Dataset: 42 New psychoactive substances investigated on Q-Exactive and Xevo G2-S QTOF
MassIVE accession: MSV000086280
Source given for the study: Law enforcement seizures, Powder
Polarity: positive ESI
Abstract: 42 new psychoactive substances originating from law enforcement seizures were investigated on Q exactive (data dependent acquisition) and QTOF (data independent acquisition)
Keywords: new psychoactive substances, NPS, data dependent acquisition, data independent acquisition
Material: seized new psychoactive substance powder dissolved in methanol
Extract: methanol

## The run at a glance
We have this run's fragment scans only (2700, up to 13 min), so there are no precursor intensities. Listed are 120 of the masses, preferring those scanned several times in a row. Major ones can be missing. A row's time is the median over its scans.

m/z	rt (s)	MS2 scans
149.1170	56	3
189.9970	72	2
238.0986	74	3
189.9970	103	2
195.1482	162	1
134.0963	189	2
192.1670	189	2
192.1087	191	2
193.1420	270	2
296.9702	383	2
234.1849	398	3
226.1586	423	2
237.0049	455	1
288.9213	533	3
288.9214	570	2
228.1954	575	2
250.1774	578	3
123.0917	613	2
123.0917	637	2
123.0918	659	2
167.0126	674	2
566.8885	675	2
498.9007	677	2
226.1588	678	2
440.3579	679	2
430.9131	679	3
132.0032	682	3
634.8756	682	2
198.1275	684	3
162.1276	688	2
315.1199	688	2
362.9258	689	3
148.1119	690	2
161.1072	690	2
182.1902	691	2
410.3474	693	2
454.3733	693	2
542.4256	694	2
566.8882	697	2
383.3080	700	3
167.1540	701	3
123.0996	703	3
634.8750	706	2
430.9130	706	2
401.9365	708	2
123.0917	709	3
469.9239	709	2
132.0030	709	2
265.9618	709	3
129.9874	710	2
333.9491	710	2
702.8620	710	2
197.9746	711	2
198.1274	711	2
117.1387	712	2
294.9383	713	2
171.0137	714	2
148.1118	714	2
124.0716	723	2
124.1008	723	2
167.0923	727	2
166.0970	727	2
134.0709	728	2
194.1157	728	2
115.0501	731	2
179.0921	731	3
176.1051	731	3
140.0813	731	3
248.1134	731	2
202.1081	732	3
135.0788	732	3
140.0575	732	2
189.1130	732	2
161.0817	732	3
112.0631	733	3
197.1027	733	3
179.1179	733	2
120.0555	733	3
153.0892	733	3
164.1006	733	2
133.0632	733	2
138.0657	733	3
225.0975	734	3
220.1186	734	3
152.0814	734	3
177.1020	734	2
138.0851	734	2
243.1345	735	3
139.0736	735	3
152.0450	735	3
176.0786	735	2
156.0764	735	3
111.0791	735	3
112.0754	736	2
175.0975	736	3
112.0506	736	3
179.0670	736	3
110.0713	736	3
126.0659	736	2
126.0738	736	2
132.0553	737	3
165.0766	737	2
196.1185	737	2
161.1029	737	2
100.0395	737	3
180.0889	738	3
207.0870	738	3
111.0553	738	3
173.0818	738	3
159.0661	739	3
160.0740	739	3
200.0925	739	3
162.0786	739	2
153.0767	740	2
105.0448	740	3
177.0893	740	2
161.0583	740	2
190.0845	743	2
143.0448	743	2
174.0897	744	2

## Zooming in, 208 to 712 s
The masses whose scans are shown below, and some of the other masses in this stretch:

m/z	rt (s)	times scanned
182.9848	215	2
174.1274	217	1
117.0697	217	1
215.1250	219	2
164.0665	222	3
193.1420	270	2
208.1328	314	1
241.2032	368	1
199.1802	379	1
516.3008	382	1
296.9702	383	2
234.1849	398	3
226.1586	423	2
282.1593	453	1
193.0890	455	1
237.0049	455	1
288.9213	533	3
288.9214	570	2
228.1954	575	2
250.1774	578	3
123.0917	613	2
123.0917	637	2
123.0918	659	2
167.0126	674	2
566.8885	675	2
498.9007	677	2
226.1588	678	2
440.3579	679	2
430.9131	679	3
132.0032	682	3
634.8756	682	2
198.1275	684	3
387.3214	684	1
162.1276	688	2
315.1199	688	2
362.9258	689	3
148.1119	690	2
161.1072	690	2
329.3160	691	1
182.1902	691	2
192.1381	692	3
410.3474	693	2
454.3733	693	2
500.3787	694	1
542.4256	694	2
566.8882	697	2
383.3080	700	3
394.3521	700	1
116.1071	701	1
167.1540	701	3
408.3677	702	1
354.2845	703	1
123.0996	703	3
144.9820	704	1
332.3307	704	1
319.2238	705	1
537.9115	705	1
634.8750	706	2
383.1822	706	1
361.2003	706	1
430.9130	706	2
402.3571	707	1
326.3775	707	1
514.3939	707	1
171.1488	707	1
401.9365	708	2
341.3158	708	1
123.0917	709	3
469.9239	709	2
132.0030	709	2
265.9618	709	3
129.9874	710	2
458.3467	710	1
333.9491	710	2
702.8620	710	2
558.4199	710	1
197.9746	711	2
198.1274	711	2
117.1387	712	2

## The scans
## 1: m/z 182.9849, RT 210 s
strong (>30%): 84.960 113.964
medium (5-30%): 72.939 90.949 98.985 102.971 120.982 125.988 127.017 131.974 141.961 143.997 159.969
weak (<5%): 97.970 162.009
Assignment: Likely inorganic or metal-containing ion. Estimated probability 0.80.

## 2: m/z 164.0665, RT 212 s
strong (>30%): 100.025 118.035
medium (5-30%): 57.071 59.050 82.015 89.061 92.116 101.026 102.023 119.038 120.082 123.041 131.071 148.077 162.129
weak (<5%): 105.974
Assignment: Likely magnesium adduct ion: MgC6H10N3O+. A better scan would help confirm this. Estimated probability 0.88.

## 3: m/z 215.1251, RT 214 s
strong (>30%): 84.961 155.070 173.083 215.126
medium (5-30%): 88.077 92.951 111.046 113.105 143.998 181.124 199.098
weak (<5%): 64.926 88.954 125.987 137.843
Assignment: Unassigned.

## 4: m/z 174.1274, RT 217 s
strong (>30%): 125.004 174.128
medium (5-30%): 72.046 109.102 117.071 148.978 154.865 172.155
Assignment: Best ion formula, uncertain: C12H16N+.

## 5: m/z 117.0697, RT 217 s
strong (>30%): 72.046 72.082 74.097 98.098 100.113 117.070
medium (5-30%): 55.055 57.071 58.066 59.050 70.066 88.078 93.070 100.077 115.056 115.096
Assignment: By mass alone: 115.056 C9H7+, 55.055 C4H7+.

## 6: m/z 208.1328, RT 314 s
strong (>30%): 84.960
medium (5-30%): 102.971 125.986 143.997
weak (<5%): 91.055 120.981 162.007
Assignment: Best ion formula, uncertain: C12H18NO2+. This spectrum alone may not be enough to confirm it. Much of the strong signal is not assigned to this ion.

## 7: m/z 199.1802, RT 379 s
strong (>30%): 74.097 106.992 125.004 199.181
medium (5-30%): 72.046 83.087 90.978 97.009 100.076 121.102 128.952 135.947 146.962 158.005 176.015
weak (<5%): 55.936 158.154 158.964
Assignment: Ion C11H23N2O+, likely [M+H]+ of C11H22N2O; structure open.

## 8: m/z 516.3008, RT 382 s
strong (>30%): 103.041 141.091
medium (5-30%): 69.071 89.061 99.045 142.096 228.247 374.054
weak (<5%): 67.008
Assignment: Ion C22H46NO12+, likely [M+NH4]+ of C22H42O12; structure open. Estimated probability 0.91.
Annotated peaks: 69.071: C5H9+; 89.061: C4H9O2+; 99.045: C5H7O2+; 103.041: C4H7O3+; 141.091: C8H13O2+

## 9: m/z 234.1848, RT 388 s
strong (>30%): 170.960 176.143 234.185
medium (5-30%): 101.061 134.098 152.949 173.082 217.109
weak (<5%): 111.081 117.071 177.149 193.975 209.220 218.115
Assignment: Best ion formula, uncertain: C15H24NO+.

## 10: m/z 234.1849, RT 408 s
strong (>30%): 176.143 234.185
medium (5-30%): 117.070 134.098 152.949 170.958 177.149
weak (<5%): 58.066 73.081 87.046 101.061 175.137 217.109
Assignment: Best ion formula, uncertain: C15H24NO+. Estimated probability 0.69.
Annotated peaks: 117.070: C9H9+; 134.098: C9H12N+; 176.143: C12H18N+ loss of C3H6O; 234.185: C15H24NO+ precursor

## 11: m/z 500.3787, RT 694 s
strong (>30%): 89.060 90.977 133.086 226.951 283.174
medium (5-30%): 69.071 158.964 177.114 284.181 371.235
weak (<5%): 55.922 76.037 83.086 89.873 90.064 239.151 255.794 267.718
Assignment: Ion C24H54NO9+, likely [M+NH4]+ of C24H50O9; structure open. Estimated probability 0.96.
Annotated peaks: 69.071: C5H9+; 89.060: C4H9O2+; 133.086: C6H13O3+; 177.114: C8H17O4+; 239.151: C10H23O6+; 283.174: C12H27O7+

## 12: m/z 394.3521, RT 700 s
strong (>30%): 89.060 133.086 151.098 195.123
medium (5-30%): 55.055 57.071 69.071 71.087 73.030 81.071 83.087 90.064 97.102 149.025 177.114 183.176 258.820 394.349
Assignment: Ion C21H48NO5+, likely [M+NH4]+ of C21H44O5; structure open. Estimated probability 0.94.
Annotated peaks: 55.055: C4H7+; 57.071: C4H9+; 69.071: C5H9+; 71.087: C5H11+; 73.030: C3H5O2+; 81.071: C6H9+; 83.087: C6H11+; 97.102: C7H13+; 151.098: C6H15O4+; 183.176: C12H23O+; 195.123: C8H19O5+
Chance of each structure for C21H44O5 [M+NH4]+: 2-[2-[2-(2-tridecoxyethoxy)ethoxy]ethoxy]ethanol, CCCCCCCCCCCCCOCCOCCOCCOCCO 0.13; 2-[2-[2-(2-tridecan-7-yloxyethoxy)ethoxy]ethoxy]ethanol, CCCCCCC(CCCCCC)OCCOCCOCCOCCO 0.06; CCCCCCCCCCCC(C)OCCOCCOCCOCCO (in silico) 0.04; not listed 0.77

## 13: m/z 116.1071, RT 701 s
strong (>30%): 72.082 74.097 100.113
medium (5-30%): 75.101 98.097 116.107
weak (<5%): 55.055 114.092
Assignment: Composition C6H14NO+; not identified further. Estimated probability 1.00.
Annotated peaks: 72.082: C4H10N+ loss of C2H4O; 74.097: C4H12N+ loss of C2H2O; 98.097: C6H12N+ loss of H2O; 116.107: C6H14NO+ precursor

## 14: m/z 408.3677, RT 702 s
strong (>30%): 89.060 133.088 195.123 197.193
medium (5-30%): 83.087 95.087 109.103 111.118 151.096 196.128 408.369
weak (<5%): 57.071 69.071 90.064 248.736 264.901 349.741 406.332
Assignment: Tentatively 2-[2-[2-(2-tetradecoxyethoxy)ethoxy]ethoxy]ethanol, CCCCCCCCCCCCCCOCCOCCOCCOCCO or a related isomer (C22H46O5, [M+NH4]+). Estimated probability 0.59.
Annotated peaks: 57.071: C4H9+; 69.071: C5H9+; 83.087: C6H11+; 95.087: C7H11+; 109.103: C8H13+; 111.118: C8H15+; 151.096: C6H15O4+; 195.123: C8H19O5+; 408.369: C22H50NO5+ precursor

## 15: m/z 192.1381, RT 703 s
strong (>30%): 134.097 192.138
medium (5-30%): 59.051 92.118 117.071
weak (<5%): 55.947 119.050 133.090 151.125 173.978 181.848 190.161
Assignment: Ion C12H18NO+, likely [M+H]+ of C12H17NO; structure open. Estimated probability 0.80.
Annotated peaks: 59.051: C3H7O+; 117.071: C9H9+ loss of C3H9NO; 119.050: C8H7O+ loss of C4H11N; 134.097: C9H12N+ loss of C3H6O; 192.138: C12H18NO+ precursor
Chance of each structure for C12H17NO [M+H]+: 3,5-dimethyl-2-phenylmorpholine, CC1COC(c2ccccc2)C(C)N1 0.38; 2,5-dimethyl-2-phenylmorpholine, CC1COC(C)(c2ccccc2)CN1 0.03; not listed 0.59

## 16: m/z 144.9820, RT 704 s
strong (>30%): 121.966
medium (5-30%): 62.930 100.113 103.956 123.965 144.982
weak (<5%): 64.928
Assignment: Likely inorganic or metal-containing ion. Estimated probability 0.80.

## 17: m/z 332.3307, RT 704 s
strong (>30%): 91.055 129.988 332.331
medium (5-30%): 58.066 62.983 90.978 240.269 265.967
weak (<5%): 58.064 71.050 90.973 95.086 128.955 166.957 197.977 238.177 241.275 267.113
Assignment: Tentatively Benzyl-dimethyl-tetradecylammonium, CCCCCCCCCCCCCC[N+](C)(C)Cc1ccccc1 or a related isomer (C23H42N, [M]+). Estimated probability 0.67. Likely class: Benzene and substituted derivatives.
Annotated peaks: 58.066: C3H8N+; 91.055: C7H7+; 95.086: C7H11+; 240.269: C16H34N+ loss of C7H8; 332.331: C23H42N+ precursor
Chance of each structure for C23H42N [M]+: Benzyl-dimethyl-tetradecylammonium, CCCCCCCCCCCCCC[N+](C)(C)Cc1ccccc1 0.44; not listed 0.56

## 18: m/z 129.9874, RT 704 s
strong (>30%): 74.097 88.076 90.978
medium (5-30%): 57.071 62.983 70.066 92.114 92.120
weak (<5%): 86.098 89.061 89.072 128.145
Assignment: Not annotated.

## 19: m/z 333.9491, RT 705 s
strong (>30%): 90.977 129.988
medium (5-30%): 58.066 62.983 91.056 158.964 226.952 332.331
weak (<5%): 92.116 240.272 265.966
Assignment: Likely inorganic or metal-containing ion. Estimated probability 0.80.

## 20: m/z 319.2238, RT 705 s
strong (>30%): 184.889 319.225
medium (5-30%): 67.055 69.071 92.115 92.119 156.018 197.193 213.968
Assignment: Composition C18H32NaO3+; not identified further. Another ion of the same compound would help confirm this.

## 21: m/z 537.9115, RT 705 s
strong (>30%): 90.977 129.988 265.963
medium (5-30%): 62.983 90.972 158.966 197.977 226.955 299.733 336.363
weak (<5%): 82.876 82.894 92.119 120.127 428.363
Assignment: Likely inorganic or metal-containing ion. Estimated probability 0.80.

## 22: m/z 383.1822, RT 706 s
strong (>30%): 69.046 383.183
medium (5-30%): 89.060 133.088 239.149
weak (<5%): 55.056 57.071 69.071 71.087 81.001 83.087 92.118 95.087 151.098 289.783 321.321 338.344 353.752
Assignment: By mass alone: 89.060 C4H9O2+, 69.046 C3H5N2+.

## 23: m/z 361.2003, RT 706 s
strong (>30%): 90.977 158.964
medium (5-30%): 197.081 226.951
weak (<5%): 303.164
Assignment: Best ion formula, uncertain: C21H29O5+. This spectrum alone may not be enough to confirm it. Much of the strong signal is not assigned to this ion.

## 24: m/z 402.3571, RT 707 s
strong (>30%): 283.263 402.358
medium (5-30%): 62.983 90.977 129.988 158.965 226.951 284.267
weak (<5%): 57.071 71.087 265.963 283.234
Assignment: Best ion formula, uncertain: C23H48NO4+. Estimated probability 0.60.
Annotated peaks: 57.071: C4H9+; 283.263: C18H35O2+; 402.358: C23H48NO4+ precursor
Chance of each structure: 2-hexadecanoyloxyethyl-bis(2-hydroxyethyl)-methylazanium, CCCCCCCCCCCCCCCC(=O)OCC[N+](C)(CCO)CCO as [M]+ 0.37; 2-(2-prop-2-enoxyethoxy)ethyl hexadecanoate, C=CCOCCOCCOC(=O)CCCCCCCCCCCCCCC as [M+NH4]+ 0.04; not listed 0.59

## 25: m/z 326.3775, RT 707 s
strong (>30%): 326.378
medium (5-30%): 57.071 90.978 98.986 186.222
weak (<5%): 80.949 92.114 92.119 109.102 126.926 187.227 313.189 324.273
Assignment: Best ion formula, uncertain: C22H48N+.

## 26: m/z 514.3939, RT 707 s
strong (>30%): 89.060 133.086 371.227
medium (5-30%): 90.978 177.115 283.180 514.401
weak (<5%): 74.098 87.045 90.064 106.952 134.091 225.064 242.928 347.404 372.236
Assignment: [M+NH4]+ of C25H52O9; best candidate, uncertain: CCCCCCCCCOCCOCCOCCOCCOCCOCCOCCOCCO. A better scan would help confirm this. Estimated probability 0.58.
Annotated peaks: 89.060: C4H9O2+; 133.086: C6H13O3+; 371.227: C16H35O9+; 514.401: C25H56NO9+ precursor
Chance of each structure for C25H52O9 [M+NH4]+: CCCCCCCCCOCCOCCOCCOCCOCCOCCOCCOCCO 0.58; not listed 0.42

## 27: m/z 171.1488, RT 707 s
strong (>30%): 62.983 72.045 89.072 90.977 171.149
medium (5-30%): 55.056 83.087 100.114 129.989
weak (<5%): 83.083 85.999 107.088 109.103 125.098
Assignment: [M+H]+ of C9H18N2O; best candidate, uncertain: 3-Cyclohexyl-1,1-dimethylurea, CN(C)C(=O)NC1CCCCC1. Estimated probability 0.70.
Annotated peaks: 55.056: C4H7+; 72.045: C3H6NO+ loss of C6H13N; 83.087: C6H11+ loss of C3H8N2O; 89.072: C3H9N2O+ loss of C6H10; 100.114: C6H14N+ loss of C3H5NO; 171.149: C9H19N2O+ precursor
Chance of each structure for C9H18N2O [M+H]+: 3-Cyclohexyl-1,1-dimethylurea, CN(C)C(=O)NC1CCCCC1 0.70; not listed 0.30

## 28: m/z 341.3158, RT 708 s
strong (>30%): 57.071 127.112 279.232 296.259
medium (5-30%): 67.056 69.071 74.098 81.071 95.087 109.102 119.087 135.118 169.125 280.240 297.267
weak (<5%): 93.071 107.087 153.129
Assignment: Best ion formula, uncertain: C20H41N2O2+. Estimated probability 0.69.
Annotated peaks: 57.071: C4H9+; 67.056: C5H7+; 69.071: C5H9+; 74.098: C4H12N+; 81.071: C6H9+; 93.071: C7H9+; 95.087: C7H11+; 107.087: C8H11+; 109.102: C8H13+; 119.087: C9H11+; 127.112: C8H15O+; 135.118: C10H15+; 153.129: C10H17O+; 296.259: C18H34NO2+ loss of C2H7N

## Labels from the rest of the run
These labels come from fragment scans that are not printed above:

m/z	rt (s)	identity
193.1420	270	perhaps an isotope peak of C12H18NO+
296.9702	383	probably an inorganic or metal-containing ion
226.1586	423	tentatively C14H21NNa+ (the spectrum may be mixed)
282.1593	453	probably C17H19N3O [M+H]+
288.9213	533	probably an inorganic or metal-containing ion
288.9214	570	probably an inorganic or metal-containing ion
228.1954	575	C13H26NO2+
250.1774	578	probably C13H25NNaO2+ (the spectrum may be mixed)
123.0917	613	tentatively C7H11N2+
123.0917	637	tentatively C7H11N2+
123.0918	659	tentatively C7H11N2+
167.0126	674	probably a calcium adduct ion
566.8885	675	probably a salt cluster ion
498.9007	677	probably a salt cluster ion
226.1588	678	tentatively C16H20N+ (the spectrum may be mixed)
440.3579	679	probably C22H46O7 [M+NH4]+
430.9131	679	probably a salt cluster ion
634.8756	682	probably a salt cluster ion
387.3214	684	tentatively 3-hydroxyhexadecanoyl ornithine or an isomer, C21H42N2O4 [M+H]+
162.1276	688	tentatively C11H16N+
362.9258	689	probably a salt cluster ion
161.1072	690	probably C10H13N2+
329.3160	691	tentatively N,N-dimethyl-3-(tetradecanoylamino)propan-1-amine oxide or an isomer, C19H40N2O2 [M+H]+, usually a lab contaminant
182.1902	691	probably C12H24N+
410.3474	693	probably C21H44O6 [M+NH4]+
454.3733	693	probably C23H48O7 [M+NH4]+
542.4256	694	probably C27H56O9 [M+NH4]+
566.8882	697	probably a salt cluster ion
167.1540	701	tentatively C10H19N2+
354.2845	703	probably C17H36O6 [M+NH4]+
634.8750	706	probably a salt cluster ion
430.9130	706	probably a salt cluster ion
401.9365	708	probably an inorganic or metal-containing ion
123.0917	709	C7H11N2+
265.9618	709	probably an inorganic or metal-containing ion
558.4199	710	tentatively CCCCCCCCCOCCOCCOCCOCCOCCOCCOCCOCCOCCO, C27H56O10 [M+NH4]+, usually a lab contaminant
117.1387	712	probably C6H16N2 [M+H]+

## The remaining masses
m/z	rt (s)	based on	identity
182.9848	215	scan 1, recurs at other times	probably an inorganic or metal-containing ion (perhaps background, or a peak's tail)
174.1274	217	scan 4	tentatively C12H16N+
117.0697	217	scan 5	unknown
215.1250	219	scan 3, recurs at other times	unknown (perhaps background, or a peak's tail)
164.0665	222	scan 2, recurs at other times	probably a magnesium adduct ion (perhaps background, or a peak's tail)
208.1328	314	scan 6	tentatively C12H18NO2+ (the spectrum may be mixed)
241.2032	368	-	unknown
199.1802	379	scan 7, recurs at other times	probably C11H22N2O [M+H]+ (perhaps background, or a peak's tail)
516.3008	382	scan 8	probably C22H42O12 [M+NH4]+
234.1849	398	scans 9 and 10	tentatively C15H24NO+
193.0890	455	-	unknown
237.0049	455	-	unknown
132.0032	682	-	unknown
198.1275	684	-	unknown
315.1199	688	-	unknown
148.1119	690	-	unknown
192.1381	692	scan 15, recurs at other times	probably C12H17NO [M+H]+ (perhaps background, or a peak's tail)
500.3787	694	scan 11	probably C24H50O9 [M+NH4]+
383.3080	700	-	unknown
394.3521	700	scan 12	probably C21H44O5 [M+NH4]+
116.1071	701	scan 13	C6H14NO+
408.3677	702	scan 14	tentatively 2-[2-[2-(2-tetradecoxyethoxy)ethoxy]ethoxy]ethanol or an isomer, C22H46O5 [M+NH4]+, usually a lab contaminant
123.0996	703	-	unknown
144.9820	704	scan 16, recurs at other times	probably an inorganic or metal-containing ion (perhaps background, or a peak's tail)
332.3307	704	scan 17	tentatively Benzyl-dimethyl-tetradecylammonium or an isomer, C23H42N [M]+, usually a lab contaminant
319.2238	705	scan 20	probably C18H32NaO3+
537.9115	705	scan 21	probably an inorganic or metal-containing ion
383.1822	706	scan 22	unknown
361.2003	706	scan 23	tentatively C21H29O5+ (the spectrum may be mixed)
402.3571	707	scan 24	tentatively C23H48NO4+
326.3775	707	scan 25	tentatively C22H48N+
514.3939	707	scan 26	tentatively CCCCCCCCCOCCOCCOCCOCCOCCOCCOCCOCCO, C25H52O9 [M+NH4]+, usually a lab contaminant
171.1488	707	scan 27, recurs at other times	tentatively 3-Cyclohexyl-1,1-dimethylurea, C9H18N2O [M+H]+ (perhaps background, or a peak's tail)
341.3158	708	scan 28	tentatively C20H41N2O2+
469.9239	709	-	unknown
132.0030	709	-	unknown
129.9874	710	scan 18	unknown
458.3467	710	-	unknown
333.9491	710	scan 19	probably an inorganic or metal-containing ion
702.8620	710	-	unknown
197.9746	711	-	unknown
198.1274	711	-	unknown